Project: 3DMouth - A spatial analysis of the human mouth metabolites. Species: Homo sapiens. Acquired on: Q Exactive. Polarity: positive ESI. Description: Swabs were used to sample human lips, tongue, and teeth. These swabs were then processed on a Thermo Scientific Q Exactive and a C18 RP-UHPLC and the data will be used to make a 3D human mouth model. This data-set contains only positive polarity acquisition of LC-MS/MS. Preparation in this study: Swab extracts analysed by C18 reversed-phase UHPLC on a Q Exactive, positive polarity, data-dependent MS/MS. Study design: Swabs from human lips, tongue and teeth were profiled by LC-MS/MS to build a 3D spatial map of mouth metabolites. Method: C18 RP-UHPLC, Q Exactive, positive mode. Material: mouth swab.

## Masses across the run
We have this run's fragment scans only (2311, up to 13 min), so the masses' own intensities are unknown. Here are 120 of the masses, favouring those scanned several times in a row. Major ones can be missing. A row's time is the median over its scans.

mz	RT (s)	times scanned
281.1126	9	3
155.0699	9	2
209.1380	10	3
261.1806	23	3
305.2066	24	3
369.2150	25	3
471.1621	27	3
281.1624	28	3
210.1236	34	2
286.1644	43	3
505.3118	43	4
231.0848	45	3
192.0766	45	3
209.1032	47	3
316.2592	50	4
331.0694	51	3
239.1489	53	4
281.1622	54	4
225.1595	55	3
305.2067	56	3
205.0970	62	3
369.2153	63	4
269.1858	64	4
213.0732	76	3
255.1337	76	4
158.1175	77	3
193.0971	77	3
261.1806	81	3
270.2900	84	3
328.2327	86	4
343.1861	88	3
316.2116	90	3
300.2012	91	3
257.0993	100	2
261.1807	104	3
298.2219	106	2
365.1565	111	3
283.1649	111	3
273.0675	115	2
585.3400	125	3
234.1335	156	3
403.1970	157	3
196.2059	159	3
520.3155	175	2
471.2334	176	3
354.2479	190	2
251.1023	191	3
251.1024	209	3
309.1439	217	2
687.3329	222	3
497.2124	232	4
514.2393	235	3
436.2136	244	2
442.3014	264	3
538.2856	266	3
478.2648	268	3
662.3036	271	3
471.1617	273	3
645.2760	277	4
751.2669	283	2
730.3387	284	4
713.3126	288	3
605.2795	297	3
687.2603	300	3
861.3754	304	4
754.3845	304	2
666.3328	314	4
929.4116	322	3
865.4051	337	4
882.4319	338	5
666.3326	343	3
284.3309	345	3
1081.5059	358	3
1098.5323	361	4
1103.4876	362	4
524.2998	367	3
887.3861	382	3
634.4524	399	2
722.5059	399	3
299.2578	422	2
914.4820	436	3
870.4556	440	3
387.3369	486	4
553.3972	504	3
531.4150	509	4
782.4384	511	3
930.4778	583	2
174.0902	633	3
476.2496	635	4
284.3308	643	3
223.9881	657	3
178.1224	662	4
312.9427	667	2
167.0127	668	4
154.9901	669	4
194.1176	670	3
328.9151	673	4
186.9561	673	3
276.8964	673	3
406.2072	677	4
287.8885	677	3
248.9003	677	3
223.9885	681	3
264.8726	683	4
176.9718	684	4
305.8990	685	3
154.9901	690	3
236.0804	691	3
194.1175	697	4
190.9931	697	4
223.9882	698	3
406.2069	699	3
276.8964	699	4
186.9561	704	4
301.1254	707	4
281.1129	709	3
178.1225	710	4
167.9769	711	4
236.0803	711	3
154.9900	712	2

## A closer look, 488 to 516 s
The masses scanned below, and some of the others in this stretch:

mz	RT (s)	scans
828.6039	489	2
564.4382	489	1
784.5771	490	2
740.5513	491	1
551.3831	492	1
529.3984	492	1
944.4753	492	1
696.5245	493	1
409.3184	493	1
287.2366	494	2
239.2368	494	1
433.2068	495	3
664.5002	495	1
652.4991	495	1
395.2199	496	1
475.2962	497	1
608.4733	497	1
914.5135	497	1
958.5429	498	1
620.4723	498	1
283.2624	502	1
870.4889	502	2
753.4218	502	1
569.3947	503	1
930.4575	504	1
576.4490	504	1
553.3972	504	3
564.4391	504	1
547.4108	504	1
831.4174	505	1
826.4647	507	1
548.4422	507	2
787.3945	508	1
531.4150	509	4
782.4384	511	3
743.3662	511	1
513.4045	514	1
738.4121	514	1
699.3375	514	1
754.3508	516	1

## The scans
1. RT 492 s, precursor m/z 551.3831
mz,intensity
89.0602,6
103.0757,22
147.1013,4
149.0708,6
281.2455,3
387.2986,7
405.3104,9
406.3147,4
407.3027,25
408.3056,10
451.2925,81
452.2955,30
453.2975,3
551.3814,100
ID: Ion formula probably C32H52N2NaO4+. This ion alone may not settle the call. (p = 0.66).
Assigned peaks:
551.3814 C32H52N2NaO4+ precursor
451.2925 C26H40N2NaO3+
407.3027 C25H40N2NaO+
387.2986 C22H40N2NaO2+
149.0708 C8H9N2O+
147.1013 C7H15O3+
103.0757 C5H11O2+

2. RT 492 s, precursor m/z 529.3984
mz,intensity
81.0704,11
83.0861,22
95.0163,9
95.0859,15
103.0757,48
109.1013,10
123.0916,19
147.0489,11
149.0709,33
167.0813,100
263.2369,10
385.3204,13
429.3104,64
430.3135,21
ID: Ion formula probably C32H53N2O4+. (p = 0.89).
Assigned peaks:
429.3104 C26H41N2O3+
385.3204 C25H41N2O+
263.2369 C18H31O+
167.0813 C8H11N2O2+
149.0709 C8H9N2O+
123.0916 C7H11N2+
109.1013 C8H13+
103.0757 C5H11O2+
95.0859 C7H11+
83.0861 C6H11+
81.0704 C6H9+

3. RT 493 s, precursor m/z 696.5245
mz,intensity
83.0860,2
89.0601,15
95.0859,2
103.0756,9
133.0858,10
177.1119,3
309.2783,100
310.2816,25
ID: [M+NH4]+ of C36H70O11; a weak lead is CCCCCCCCC=CCCCCCCCC(=O)OCCOCCOCCOCCOCCOCCOCCOCCOCCO or something close to it. (p = 0.65). Class: Fatty Acyls.
Assigned peaks:
309.2783 C20H37O2+
133.0858 C6H13O3+
103.0756 C5H11O2+
89.0601 C4H9O2+

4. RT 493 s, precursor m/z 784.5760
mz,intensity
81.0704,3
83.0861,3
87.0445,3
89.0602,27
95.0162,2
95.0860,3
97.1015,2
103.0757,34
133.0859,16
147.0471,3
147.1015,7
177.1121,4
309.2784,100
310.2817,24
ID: Ion C40H82NO13+, likely [M+NH4]+ of C40H78O13; structure open. (p = 0.80).
Assigned peaks:
309.2784 C20H37O2+
147.1015 C7H15O3+
133.0859 C6H13O3+
103.0757 C5H11O2+
89.0602 C4H9O2+
Ranked candidates for C40H78O13 [M+NH4]+:
CCCCCCCCC=CCCCCCCCC(=O)OCCOCCOCCOCCOCCOCCOCCOCCOCCOCCOCCO (in silico): 11%
something else: 89%

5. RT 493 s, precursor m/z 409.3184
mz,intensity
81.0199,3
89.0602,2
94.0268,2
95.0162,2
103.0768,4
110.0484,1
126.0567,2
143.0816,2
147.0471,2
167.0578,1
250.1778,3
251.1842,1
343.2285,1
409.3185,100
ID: Ion formula C25H42N2NaO+; adduct and structure open. This ion alone may not settle the call.

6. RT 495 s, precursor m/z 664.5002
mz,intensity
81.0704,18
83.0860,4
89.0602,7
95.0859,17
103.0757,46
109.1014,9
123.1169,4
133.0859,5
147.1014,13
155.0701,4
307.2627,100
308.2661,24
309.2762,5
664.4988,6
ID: Ion formula probably C35H70NO10+. (p = 0.55).
Assigned peaks:
664.4988 C35H70NO10+ precursor
307.2627 C20H35O2+
147.1014 C7H15O3+
123.1169 C9H15+
109.1014 C8H13+
103.0757 C5H11O2+
95.0859 C7H11+
81.0704 C6H9+
Ranked candidates for C35H66O10 [M+NH4]+:
CCCCCC=CCC=CCCCCCCCC(=O)OCCOCCOCCOCCOCCOCCOCCOCCOC (in silico): 14%
something else: 86%

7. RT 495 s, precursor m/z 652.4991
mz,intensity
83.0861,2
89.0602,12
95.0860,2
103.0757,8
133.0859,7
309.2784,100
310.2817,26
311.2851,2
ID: [M+NH4]+ of C34H66O10; a weak lead is CCCCCCCCC=CCCCCCCCC(=O)OCCOCCOCCOCCOCCOCCOCCOCCO or something close to it. (p = 0.59).
Assigned peaks:
309.2784 C20H37O2+
103.0757 C5H11O2+

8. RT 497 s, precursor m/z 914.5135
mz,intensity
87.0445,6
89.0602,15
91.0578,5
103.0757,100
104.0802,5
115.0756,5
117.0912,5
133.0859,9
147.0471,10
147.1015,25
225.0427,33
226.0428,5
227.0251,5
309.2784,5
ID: Low-mass fragments fit 89.0602 C4H9O2+, 87.0445 C4H7O2+. No confident formula. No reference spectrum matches.

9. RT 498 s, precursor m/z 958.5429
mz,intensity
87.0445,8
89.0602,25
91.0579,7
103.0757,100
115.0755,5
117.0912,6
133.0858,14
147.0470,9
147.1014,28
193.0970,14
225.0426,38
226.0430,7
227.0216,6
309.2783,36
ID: Low-mass fragments fit 89.0602 C4H9O2+, 87.0445 C4H7O2+. Often a marker: 89.0602 (polyethylene glycol unit); isomers are possible. No confident formula. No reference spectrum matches.

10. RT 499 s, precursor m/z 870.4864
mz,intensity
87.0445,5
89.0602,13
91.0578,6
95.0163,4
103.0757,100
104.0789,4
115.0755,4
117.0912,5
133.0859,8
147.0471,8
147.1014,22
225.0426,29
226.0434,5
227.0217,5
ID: Low-mass fragments fit 89.0602 C4H9O2+, 87.0445 C4H7O2+. No confident formula. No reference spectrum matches.

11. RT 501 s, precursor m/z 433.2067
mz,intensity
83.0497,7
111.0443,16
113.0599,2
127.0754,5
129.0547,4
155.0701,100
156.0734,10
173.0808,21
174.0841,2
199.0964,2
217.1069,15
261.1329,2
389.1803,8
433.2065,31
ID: [M+H]+ of C20H32O10; best candidate, uncertain: 1,4,7,14,17,20-hexaoxacyclohexacosane-8,13,21,26-tetrone, O=C1CCCCC(=O)OCCOCCOC(=O)CCCCC(=O)OCCOCCO1. (p = 0.67).
Assigned peaks:
433.2065 C20H33O10+ precursor
389.1803 C18H29O9+ (C2H4O lost)
217.1069 C10H17O5+
173.0808 C8H13O4+
127.0754 C7H11O2+
111.0443 C6H7O2+
83.0497 C5H7O+
Ranked candidates for C20H32O10 [M+H]+:
1,4,7,14,17,20-hexaoxacyclohexacosane-8,13,21,26-tetrone, O=C1CCCCC(=O)OCCOCCOC(=O)CCCCC(=O)OCCOCCO1: 67%
something else: 33%

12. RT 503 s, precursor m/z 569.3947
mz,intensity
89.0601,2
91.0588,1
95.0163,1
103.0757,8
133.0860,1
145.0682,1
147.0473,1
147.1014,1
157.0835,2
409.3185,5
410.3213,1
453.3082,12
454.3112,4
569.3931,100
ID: Ion formula probably C32H54N2NaO5+. This ion alone may not settle the call. (p = 0.81).
Assigned peaks:
569.3931 C32H54N2NaO5+ precursor
453.3082 C26H42N2NaO3+
409.3185 C25H42N2NaO+
157.0835 C6H14NaO3+
147.1014 C7H15O3+
103.0757 C5H11O2+

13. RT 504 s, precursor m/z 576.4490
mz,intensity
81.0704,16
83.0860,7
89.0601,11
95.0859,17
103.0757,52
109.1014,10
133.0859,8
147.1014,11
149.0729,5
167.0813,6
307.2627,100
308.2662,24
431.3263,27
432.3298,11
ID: Low-mass fragments fit 109.1014 C8H13+, 95.0859 C7H11+, 89.0601 C4H9O2+, 83.0860 C6H11+, 81.0704 C6H9+. No confident formula. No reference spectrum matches.

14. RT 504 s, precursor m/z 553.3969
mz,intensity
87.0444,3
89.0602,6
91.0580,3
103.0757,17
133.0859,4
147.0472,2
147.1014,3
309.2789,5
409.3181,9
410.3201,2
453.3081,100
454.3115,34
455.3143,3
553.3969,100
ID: Ion C32H54N2NaO4+, likely [M+Na]+ of C32H54N2O4; structure open. This ion alone may not settle the call. (p = 0.83).
Assigned peaks:
553.3969 C32H54N2NaO4+ precursor
453.3081 C26H42N2NaO3+
409.3181 C25H42N2NaO+
103.0757 C5H11O2+

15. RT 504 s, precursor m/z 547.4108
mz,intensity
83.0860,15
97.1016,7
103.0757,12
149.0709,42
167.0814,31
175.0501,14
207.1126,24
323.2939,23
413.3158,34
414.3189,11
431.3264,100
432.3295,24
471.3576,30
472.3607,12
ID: Ion formula probably C32H55N2O5+. (p = 0.85).
Assigned peaks:
471.3576 C29H47N2O3+ (C3H8O2 lost)
431.3264 C26H43N2O3+
413.3158 C26H41N2O2+
323.2939 C21H39O2+
207.1126 C11H15N2O2+
175.0501 C9H7N2O2+
167.0814 C8H11N2O2+
149.0709 C8H9N2O+
103.0757 C5H11O2+
97.1016 C7H13+
83.0860 C6H11+

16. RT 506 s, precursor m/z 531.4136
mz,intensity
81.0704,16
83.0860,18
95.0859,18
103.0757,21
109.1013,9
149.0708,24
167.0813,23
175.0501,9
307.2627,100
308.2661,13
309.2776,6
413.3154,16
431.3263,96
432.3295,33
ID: Elutes with scan 14, and the two masses fit one molecule, C32H54N2O4, as [M+Na]+ there and [M+H]+ here. That would make the ion C32H55N2O4+.
Assigned peaks:
431.3263 C26H43N2O3+
413.3154 C26H41N2O2+
309.2776 C20H37O2+
307.2627 C20H35O2+
175.0501 C9H7N2O2+
167.0813 C8H11N2O2+
149.0708 C8H9N2O+
109.1013 C8H13+
103.0757 C5H11O2+
95.0859 C7H11+
83.0860 C6H11+
81.0704 C6H9+

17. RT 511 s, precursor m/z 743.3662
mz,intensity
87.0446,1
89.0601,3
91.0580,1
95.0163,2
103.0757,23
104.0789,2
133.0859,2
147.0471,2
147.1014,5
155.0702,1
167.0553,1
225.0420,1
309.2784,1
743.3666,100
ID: Low-mass fragments fit 89.0601 C4H9O2+. Tentative formulas, best first: C37H59O13S+, score 0.16. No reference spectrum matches.

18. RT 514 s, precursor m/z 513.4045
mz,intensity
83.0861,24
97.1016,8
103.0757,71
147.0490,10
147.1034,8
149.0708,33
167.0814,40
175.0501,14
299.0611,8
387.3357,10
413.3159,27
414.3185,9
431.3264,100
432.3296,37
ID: Ion formula probably C32H53N2O3+. (p = 0.60).
Assigned peaks:
431.3264 C26H43N2O3+ (C6H10 lost)
413.3159 C26H41N2O2+
387.3357 C25H43N2O+
175.0501 C9H7N2O2+
167.0814 C8H11N2O2+
149.0708 C8H9N2O+
103.0757 C5H11O2+
97.1016 C7H13+
83.0861 C6H11+

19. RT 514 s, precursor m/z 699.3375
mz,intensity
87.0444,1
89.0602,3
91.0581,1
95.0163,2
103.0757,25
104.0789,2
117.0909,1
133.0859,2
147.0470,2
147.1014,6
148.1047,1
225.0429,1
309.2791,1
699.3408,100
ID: Low-mass fragments fit 89.0602 C4H9O2+. Tentative formulas, best first: C33H56NaO12S+, score 0.10; C35H55O12S+, score 0.10. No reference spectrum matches.

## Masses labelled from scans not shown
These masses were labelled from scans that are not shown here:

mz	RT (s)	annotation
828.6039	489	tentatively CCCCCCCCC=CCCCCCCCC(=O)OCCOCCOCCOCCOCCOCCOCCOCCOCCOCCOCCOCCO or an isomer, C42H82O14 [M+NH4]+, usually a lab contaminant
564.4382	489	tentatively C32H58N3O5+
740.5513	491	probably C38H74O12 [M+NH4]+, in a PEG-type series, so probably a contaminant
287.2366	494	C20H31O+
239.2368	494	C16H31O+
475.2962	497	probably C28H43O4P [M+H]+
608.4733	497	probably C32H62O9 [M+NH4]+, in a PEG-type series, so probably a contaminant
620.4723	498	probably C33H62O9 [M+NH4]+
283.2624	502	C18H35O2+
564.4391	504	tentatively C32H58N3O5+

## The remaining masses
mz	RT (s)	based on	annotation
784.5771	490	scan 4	probably C40H78O13 [M+NH4]+, in a PEG-type series, so probably a contaminant
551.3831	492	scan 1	tentatively C32H52N2NaO4+
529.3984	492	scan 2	tentatively C32H53N2O4+
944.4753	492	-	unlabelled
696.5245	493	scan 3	tentatively CCCCCCCCC=CCCCCCCCC(=O)OCCOCCOCCOCCOCCOCCOCCOCCOCCO or an isomer, C36H70O11 [M+NH4]+, usually a lab contaminant
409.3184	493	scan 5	probably C25H42N2NaO+
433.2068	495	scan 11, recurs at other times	tentatively 1,4,7,14,17,20-hexaoxacyclohexacosane-8,13,21,26-tetrone, C20H32O10 [M+H]+, usually a lab contaminant (perhaps background, or a peak's tail)
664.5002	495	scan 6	tentatively C35H70NO10+
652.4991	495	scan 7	tentatively CCCCCCCCC=CCCCCCCCC(=O)OCCOCCOCCOCCOCCOCCOCCOCCO or an isomer, C34H66O10 [M+NH4]+, usually a lab contaminant
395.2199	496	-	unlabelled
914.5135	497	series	probably an ethoxylated polymer, one of a series 44.026 Da apart in neutral mass
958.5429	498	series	probably an ethoxylated polymer, one of a series 44.026 Da apart in neutral mass
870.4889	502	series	probably an ethoxylated polymer, one of a series 44.026 Da apart in neutral mass
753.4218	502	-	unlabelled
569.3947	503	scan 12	tentatively C32H54N2NaO5+
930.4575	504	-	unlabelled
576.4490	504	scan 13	unlabelled
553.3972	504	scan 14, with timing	probably [M+Na]+ of the molecule that gives 531.4150 (C32H54N2O4)
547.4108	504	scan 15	tentatively C32H55N2O5+
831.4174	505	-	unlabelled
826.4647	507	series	probably an ethoxylated polymer, one of a series 44.026 Da apart in neutral mass
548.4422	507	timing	probably [M+NH4]+ of the molecule that gives 531.4150 (C32H54N2O4)
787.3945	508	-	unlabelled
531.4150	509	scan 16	probably C32H54N2O4 [M+H]+
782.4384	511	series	probably an ethoxylated polymer, one of a series 44.026 Da apart in neutral mass
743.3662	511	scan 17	unlabelled
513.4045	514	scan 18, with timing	probably [M+H-H2O]+ of the molecule that gives 531.4150 (C32H54N2O4)
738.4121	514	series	probably an ethoxylated polymer, one of a series 44.026 Da apart in neutral mass
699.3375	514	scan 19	unlabelled
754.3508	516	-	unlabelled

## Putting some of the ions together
- At 509 s, 4 masses probably come from one molecule, C32H54N2O4: 531.4150 [M+H]+, 553.3972 [M+Na]+, 548.4422 [M+NH4]+ and 513.4045 [M+H-H2O]+.